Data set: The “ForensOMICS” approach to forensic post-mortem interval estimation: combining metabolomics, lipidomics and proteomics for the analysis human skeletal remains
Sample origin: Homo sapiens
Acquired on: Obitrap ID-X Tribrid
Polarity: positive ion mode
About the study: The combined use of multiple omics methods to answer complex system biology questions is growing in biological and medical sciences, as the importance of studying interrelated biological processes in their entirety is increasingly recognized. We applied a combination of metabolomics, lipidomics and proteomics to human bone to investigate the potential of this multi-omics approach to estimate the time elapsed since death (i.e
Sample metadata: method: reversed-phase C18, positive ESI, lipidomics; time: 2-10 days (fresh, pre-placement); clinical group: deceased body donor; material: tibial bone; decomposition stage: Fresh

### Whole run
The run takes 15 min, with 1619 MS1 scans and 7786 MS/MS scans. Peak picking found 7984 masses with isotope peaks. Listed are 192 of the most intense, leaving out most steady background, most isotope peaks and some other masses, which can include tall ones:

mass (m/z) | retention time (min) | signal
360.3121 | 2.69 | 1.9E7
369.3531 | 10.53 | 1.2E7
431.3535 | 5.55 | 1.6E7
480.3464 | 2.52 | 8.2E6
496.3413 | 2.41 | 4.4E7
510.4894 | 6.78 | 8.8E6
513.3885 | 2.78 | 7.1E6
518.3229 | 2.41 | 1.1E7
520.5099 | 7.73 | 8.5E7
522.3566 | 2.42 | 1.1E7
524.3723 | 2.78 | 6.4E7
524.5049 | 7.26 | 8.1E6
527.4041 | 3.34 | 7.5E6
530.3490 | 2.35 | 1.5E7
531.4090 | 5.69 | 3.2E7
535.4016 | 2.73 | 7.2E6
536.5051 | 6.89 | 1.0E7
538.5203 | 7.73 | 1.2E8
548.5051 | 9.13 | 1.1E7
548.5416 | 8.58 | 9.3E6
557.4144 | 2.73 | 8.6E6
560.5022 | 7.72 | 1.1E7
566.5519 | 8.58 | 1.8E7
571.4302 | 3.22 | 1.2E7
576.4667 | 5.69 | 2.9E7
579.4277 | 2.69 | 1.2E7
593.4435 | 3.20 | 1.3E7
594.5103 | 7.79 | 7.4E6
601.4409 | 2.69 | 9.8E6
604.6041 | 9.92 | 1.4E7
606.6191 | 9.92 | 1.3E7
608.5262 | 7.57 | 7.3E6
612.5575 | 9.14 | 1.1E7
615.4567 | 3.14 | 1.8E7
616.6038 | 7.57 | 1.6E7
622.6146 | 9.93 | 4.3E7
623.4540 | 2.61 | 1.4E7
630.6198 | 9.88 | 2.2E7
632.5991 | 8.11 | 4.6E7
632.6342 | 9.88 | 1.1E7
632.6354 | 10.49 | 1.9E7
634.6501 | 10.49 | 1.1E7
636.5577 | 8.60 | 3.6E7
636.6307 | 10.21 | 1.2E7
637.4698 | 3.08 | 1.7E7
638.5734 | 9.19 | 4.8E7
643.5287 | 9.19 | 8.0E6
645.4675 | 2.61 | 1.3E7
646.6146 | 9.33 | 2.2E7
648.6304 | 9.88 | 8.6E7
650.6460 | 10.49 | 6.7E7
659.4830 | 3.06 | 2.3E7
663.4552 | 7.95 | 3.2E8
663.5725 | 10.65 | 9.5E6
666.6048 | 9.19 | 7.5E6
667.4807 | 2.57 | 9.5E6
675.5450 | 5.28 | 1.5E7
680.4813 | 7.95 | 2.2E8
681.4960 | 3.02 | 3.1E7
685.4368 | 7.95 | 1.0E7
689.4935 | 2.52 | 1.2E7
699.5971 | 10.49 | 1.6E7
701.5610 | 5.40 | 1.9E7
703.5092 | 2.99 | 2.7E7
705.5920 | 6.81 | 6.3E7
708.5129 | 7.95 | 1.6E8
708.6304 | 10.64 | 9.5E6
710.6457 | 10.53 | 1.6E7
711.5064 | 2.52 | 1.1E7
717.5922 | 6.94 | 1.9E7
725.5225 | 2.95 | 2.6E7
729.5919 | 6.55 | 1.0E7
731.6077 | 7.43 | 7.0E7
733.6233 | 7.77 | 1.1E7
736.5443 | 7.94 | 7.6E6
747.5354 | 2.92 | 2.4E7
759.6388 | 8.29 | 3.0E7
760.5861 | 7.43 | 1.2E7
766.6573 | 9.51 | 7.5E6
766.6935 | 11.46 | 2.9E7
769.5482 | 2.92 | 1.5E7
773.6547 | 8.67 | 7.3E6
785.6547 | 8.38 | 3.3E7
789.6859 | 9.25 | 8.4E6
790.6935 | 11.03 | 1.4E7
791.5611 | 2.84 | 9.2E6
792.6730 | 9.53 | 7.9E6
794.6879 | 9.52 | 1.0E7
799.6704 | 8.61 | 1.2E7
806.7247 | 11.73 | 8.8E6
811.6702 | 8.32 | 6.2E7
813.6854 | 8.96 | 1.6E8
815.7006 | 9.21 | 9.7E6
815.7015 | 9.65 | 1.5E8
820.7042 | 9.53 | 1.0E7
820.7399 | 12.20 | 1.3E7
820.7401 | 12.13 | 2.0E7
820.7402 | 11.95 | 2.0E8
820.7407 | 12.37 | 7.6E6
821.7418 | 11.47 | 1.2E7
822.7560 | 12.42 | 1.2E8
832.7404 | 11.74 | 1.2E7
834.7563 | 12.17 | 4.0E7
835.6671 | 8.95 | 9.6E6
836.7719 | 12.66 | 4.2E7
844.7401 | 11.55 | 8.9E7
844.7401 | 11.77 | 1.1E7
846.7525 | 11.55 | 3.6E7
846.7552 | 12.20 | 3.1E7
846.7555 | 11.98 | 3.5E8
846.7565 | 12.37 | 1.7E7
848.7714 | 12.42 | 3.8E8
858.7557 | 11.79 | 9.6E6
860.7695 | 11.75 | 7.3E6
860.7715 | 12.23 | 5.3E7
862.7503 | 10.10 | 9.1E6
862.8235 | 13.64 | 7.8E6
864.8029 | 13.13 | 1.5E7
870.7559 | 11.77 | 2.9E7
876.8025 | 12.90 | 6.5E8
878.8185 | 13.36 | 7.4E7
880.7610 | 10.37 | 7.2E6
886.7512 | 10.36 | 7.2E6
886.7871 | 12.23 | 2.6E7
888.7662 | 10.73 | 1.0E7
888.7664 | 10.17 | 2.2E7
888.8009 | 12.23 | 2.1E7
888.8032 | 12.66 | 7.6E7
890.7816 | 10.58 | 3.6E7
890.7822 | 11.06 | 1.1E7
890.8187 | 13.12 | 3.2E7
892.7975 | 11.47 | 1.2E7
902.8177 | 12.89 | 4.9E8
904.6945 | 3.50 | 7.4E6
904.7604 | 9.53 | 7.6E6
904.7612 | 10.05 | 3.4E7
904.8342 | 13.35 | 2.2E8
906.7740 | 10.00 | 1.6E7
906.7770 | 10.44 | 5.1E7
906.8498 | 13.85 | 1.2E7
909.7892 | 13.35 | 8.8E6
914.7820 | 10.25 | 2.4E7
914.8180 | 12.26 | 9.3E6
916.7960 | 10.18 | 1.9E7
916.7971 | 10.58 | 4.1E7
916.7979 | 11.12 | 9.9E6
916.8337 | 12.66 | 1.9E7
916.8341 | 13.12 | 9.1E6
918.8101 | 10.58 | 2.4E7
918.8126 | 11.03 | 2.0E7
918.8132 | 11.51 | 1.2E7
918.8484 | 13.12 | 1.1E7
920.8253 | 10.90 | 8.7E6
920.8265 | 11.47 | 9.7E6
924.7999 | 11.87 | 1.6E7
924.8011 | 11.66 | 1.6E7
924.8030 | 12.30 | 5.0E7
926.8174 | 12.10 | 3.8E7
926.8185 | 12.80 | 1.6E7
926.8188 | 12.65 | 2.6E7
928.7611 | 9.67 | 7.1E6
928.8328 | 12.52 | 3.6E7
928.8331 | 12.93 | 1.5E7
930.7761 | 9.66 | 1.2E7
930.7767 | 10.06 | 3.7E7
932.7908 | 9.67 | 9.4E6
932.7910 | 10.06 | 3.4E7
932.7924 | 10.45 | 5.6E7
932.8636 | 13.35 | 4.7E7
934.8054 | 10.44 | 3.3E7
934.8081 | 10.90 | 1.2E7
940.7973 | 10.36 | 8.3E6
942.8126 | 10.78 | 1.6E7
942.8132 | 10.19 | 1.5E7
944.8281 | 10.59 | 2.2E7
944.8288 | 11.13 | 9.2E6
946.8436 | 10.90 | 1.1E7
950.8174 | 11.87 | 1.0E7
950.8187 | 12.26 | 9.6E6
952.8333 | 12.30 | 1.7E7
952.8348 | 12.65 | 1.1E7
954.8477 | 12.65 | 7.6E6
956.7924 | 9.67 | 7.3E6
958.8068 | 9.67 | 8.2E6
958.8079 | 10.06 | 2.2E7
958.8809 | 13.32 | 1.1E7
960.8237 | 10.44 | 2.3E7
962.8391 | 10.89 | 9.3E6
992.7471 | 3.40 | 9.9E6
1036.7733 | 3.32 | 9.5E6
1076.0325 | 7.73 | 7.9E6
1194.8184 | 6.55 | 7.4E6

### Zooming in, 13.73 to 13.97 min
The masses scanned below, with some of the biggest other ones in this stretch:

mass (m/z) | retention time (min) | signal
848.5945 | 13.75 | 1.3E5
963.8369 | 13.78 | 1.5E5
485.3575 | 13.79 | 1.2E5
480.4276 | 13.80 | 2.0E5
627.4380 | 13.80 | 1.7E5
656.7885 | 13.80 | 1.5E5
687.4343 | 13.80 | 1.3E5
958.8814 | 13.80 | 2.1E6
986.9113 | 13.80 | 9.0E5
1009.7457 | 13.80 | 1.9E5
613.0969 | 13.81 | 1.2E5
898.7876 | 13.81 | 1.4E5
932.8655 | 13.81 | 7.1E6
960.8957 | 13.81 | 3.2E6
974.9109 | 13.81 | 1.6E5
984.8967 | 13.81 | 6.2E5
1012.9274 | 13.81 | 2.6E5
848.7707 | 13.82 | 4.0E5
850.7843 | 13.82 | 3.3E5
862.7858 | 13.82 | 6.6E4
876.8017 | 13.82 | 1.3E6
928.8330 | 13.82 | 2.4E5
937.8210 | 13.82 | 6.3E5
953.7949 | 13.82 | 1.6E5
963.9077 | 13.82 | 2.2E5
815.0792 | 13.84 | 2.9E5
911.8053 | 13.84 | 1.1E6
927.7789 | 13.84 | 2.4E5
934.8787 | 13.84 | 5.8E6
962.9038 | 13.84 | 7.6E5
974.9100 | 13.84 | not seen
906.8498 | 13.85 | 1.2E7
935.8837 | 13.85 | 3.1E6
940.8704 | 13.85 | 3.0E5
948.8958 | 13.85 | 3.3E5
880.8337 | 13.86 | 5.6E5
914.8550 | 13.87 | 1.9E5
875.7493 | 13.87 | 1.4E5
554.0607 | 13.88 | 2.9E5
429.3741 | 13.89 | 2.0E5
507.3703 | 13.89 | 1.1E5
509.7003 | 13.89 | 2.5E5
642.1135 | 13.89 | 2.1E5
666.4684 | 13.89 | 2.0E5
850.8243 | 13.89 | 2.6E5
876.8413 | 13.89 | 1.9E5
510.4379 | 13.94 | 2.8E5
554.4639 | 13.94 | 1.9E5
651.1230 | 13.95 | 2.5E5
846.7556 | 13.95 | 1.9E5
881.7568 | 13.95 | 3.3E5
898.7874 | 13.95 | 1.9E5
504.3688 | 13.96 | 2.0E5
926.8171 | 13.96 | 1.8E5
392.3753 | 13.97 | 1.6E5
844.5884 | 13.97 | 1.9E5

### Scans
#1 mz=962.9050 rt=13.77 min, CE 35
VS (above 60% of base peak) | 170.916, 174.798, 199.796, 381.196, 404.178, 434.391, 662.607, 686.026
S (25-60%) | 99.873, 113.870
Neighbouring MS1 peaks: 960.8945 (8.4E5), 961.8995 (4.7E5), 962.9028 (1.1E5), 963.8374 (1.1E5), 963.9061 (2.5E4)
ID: Ion formula probably C61H118NO6+. The selected precursor is its M+2 isotope peak.

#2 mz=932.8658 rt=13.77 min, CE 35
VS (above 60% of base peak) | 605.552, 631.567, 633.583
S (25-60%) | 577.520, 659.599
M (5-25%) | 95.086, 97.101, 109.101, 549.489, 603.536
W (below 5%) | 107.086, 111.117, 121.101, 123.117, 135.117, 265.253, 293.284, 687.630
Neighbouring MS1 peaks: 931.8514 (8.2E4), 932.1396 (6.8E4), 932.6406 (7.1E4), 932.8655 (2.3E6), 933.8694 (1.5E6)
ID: Fragments: 633.583 C41H77O4+, 605.552 C39H73O4+. Lipid: TG 56:2 (C59H110O6, [M+NH4]+).

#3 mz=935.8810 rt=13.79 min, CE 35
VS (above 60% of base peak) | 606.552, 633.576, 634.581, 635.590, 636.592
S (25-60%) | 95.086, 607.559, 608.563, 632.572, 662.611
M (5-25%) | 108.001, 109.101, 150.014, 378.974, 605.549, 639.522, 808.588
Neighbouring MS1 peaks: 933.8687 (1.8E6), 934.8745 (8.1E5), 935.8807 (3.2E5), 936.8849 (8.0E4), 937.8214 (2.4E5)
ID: Ion formula probably C59H116NO6+. The selected precursor is its M+1 isotope peak.

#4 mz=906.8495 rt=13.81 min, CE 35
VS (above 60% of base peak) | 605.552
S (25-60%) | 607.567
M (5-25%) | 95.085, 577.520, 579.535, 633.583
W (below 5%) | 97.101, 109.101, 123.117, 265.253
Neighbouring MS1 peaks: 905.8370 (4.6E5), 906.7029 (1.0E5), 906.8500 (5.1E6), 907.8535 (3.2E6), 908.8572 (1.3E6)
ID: Peaks explained: 633.583 C41H77O4+, 607.567 C39H75O4+, 605.552 C39H73O4+, 577.520 C37H69O4+. Level 3: TG 54:1 | C57H108O6 | [M+NH4]+.

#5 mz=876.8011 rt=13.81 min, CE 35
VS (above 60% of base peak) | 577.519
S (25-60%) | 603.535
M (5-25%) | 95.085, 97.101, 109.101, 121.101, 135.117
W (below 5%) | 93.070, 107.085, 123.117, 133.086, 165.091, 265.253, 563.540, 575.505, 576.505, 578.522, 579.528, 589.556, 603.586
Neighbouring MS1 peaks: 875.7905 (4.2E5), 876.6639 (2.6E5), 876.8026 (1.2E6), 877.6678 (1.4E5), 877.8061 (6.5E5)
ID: Fragment formulas: 603.535 C39H71O4+, 577.519 C37H69O4+. Level 3: TG 52:2 | C55H102O6 | [M+NH4]+. Only the total of carbons and double bonds is known.

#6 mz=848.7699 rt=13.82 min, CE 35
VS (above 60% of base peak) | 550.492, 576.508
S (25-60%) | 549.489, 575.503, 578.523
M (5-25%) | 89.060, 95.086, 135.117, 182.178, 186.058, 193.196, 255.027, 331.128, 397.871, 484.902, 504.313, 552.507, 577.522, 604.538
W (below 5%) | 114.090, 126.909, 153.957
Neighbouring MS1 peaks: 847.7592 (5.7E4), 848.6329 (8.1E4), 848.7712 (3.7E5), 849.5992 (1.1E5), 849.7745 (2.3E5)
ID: Peaks explained: 575.503 C37H67O4+, 549.489 C35H65O4+, 95.086 C7H11+. Lipid: TG 50:2 (C53H98O6, [M+NH4]+).

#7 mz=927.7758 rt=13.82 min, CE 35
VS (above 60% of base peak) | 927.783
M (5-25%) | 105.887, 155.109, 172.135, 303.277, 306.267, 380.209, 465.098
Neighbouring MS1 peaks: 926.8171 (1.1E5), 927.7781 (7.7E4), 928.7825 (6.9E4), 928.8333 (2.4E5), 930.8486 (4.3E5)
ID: Comes out with scan 4, and together they fit one molecule, C57H108O6, as [M+NH4]+ there and [M+K]+ here. So this ion is probably C57H108KO6+.

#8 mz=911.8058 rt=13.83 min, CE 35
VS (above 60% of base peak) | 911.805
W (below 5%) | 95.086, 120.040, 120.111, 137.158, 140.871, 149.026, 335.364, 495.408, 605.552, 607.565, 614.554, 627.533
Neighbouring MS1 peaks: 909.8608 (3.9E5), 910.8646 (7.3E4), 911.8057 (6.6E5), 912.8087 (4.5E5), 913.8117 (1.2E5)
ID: Elutes with scan 4, and the two masses fit one molecule, C57H108O6, as [M+NH4]+ there and [M+Na]+ here. The ion is then C57H108NaO6+.

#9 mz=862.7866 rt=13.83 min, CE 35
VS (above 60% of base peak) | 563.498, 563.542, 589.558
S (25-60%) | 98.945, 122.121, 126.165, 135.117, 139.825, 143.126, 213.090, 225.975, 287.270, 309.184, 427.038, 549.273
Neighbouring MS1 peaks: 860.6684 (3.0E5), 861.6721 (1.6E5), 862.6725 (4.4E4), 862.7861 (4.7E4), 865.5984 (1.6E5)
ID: Assigned product ions: 563.542 C37H71O3+, 309.184 C21H25O2+, 213.090 C14H13O2+, 135.117 C10H15+. Ion formula probably C54H104NO6+.

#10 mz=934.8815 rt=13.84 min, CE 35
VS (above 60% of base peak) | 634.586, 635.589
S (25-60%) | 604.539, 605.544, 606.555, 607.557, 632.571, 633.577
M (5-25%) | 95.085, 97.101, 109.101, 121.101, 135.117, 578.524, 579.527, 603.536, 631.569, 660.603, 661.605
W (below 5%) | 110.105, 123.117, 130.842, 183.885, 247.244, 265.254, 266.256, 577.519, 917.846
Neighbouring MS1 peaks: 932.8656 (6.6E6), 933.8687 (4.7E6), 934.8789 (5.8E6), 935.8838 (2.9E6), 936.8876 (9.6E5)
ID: Ion formula probably C59H116NO6+. A better scan would help confirm this.

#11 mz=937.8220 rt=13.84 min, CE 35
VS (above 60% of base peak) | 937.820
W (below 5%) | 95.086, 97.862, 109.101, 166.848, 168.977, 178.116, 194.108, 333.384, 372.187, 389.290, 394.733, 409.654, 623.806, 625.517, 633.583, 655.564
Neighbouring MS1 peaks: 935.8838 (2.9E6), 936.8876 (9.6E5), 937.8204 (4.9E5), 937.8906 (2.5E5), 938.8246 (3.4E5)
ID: Appears at about the same time as scan 2, and together they fit one molecule, C59H110O6, as [M+NH4]+ there and [M+Na]+ here. That would make the ion C59H110NaO6+.

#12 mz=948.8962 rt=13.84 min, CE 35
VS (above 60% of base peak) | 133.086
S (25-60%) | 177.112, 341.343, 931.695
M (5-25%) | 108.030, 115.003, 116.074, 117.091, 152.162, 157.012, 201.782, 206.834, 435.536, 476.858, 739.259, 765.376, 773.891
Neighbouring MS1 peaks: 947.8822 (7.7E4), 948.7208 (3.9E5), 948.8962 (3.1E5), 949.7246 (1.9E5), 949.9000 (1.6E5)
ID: Fragments: 157.012 C6H5O5+, 117.091 C6H13O2+, 115.003 C4H3O4+. Ion formula probably C60H118NO6+. The spectrum may be mixed.

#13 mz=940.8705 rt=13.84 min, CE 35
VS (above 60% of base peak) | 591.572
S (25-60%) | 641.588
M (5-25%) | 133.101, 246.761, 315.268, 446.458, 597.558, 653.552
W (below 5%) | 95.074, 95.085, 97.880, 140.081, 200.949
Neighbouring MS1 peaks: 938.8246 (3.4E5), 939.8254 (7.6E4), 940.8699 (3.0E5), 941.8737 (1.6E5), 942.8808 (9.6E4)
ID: Assigned product ions: 641.588 C43H77O3+, 591.572 C39H75O3+, 315.268 C22H35O+, 95.085 C7H11+. Ion C61H114NO5+, likely [M+NH4]+ of C61H110O5; structure open. Likely class: Glycerolipids.

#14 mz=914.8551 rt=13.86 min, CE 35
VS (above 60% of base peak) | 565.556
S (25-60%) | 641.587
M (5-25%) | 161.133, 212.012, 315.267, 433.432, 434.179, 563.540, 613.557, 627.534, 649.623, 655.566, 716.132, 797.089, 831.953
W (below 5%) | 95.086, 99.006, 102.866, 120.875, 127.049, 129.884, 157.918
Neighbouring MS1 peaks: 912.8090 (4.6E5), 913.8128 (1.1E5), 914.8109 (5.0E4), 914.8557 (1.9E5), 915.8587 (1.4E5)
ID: Peaks explained: 641.587 C43H77O3+, 613.557 C41H73O3+, 565.556 C37H73O3+, 563.540 C37H71O3+. Ion C59H112NO5+, likely [M+NH4]+ of C59H108O5; structure open.

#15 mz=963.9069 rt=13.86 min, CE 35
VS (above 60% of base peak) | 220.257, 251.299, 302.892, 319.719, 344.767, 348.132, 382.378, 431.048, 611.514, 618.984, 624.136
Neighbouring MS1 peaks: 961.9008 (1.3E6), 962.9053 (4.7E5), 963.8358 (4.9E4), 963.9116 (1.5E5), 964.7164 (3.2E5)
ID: Ion formula probably C60H119N2O6+. Another ion of the same compound would help confirm this.

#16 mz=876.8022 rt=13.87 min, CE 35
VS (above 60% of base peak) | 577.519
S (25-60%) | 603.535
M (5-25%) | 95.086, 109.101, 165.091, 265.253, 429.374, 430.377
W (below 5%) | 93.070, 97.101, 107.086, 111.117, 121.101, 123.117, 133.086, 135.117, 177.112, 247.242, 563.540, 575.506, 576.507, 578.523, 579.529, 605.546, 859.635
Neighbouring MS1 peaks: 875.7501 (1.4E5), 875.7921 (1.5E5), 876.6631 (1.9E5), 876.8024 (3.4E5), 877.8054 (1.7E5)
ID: Assigned product ions: 603.535 C39H71O4+, 577.519 C37H69O4+, 165.091 C10H13O2+, 95.086 C7H11+. Ion C55H106NO6+, likely [M+NH4]+ of C55H102O6; structure open. Likely class: Glycerolipids.

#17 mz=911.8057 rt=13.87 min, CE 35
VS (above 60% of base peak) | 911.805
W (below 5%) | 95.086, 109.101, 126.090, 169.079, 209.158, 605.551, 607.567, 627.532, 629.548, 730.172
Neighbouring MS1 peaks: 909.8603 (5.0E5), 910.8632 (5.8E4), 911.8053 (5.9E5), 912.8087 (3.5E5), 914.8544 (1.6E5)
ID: Elutes with scan 4, and the two masses fit one molecule, C57H108O6, as [M+NH4]+ there and [M+Na]+ here. So this ion is probably C57H108NaO6+.

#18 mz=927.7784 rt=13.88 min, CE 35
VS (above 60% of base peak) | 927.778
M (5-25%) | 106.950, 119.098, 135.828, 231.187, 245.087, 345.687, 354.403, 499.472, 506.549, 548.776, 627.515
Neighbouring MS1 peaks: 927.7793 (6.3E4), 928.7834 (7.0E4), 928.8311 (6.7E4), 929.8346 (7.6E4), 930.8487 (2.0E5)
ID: Comes out with scan 4, and together they fit one molecule, C57H108O6, as [M+NH4]+ there and [M+K]+ here. The ion is then C57H108KO6+.

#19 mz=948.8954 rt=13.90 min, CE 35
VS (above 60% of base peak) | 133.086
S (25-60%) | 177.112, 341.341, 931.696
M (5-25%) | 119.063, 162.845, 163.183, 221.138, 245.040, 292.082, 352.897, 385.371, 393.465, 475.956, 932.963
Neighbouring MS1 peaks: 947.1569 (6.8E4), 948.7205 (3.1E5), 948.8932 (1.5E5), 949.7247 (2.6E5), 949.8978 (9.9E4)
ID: Ion formula probably C60H118NO6+. The spectrum may be mixed.

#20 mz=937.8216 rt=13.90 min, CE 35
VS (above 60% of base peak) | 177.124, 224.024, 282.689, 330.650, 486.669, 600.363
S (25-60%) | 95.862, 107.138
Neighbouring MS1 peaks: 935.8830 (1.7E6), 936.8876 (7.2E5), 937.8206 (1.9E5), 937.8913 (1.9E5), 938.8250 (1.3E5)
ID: Comes out with scan 2, and together they fit one molecule, C59H110O6, as [M+NH4]+ there and [M+Na]+ here. Going by this scan only: Ion formula probably C61H109O6+. A better scan would help confirm this. Some main peaks are unassigned, so the spectrum may be mixed.

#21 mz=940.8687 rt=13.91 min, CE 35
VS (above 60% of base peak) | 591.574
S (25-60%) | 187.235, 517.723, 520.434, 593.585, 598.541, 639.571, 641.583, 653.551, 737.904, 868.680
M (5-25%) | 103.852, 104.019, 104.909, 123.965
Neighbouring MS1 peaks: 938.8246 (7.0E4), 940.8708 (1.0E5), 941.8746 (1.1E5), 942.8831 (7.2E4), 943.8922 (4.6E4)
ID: Ion formula probably C61H114NO5+. A better scan would help confirm this.

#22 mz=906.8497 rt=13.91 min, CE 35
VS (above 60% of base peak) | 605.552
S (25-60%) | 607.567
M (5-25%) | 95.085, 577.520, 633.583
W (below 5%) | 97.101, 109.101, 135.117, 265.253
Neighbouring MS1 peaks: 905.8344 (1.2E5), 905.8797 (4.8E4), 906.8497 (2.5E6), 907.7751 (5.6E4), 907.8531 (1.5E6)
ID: Fragment formulas: 633.583 C41H77O4+, 607.567 C39H75O4+, 605.552 C39H73O4+, 577.520 C37H69O4+. [M+NH4]+ of TG 54:1, C57H108O6 (rule-based lipid annotation). Sum composition; the individual chains are not resolved.

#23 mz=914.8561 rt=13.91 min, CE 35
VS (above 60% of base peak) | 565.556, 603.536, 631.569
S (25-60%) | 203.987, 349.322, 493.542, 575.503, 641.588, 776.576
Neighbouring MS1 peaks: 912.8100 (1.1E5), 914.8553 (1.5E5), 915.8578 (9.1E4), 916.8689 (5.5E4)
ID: Assigned product ions: 603.536 C39H71O4+, 565.556 C37H73O3+. Ion formula probably C59H112NO5+.

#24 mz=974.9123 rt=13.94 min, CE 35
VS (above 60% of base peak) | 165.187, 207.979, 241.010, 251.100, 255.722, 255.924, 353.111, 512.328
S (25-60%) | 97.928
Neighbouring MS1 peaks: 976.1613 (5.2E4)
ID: Ion formula probably C62H120NO6+. Some main peaks are unassigned, so the spectrum may be mixed.

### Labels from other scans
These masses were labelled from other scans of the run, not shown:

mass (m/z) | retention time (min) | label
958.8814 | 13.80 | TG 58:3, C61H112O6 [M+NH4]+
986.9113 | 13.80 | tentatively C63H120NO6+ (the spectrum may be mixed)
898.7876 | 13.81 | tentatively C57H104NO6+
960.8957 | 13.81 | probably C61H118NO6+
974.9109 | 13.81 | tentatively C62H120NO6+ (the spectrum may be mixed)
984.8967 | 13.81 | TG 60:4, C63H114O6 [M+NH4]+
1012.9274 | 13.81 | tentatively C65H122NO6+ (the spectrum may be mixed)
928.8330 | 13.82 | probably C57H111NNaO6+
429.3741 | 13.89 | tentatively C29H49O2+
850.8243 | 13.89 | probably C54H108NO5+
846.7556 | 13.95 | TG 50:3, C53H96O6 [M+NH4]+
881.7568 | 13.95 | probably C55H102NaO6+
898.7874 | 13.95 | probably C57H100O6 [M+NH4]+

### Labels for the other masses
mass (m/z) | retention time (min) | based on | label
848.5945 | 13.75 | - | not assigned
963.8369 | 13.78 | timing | probably [M+Na]+ of the molecule that gives 958.8814 (TG 58:3)
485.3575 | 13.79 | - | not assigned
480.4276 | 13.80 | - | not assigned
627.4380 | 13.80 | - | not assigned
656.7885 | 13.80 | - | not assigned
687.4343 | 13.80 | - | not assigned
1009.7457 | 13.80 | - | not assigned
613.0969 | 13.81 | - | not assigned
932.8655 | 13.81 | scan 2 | TG 56:2, C59H110O6 [M+NH4]+
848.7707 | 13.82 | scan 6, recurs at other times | TG 50:2, C53H98O6 [M+NH4]+ (perhaps background, or a peak's tail)
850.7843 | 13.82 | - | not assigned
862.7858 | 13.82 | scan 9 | tentatively C54H104NO6+
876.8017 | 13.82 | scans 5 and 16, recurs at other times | TG 52:2, C55H102O6 [M+NH4]+ (perhaps background, or a peak's tail)
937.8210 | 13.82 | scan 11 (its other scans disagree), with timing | probably [M+Na]+ of the molecule that gives 932.8655 (TG 56:2)
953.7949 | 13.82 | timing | probably [M+K]+ of the molecule that gives 932.8655 (TG 56:2)
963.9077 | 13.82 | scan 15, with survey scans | probably an isotope peak of 960.8957, and not the ion that its scan alone suggests
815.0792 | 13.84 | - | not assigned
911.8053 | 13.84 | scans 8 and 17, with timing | probably [M+Na]+ of the molecule that gives 906.8498 (TG 54:1)
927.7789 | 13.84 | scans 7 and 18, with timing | probably [M+K]+ of the molecule that gives 906.8498 (TG 54:1)
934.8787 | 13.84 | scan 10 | tentatively C59H116NO6+
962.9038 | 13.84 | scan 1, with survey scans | probably an isotope peak of 960.8957
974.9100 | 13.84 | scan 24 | tentatively C62H120NO6+ (the spectrum may be mixed) (not in the survey scan, so doubtful)
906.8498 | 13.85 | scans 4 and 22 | TG 54:1, C57H108O6 [M+NH4]+
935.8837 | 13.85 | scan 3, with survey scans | probably an isotope peak of 934.8787
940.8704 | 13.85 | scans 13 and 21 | probably C61H110O5 [M+NH4]+
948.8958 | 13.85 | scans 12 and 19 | tentatively C60H118NO6+ (the spectrum may be mixed)
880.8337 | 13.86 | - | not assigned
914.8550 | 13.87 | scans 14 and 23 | probably C59H108O5 [M+NH4]+
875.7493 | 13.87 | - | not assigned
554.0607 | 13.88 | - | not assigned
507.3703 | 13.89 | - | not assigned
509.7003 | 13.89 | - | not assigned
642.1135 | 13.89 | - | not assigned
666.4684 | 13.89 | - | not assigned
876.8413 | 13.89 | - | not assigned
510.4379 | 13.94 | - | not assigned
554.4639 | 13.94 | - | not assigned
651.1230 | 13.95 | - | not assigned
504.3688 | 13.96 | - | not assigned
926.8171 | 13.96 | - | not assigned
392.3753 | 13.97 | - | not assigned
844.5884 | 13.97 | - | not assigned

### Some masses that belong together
- At 13.80 min, 2 masses probably come from one molecule, TG 58:3 (C61H112O6): 958.8814 [M+NH4]+ and 963.8369 [M+Na]+.
- At 13.81 min, 3 masses probably come from one molecule, TG 56:2 (C59H110O6): 932.8655 [M+NH4]+, 937.8210 [M+Na]+ and 953.7949 [M+K]+.
- At 13.85 min, 3 masses probably come from one molecule, TG 54:1 (C57H108O6): 906.8498 [M+NH4]+, 911.8053 [M+Na]+ and 927.7789 [M+K]+.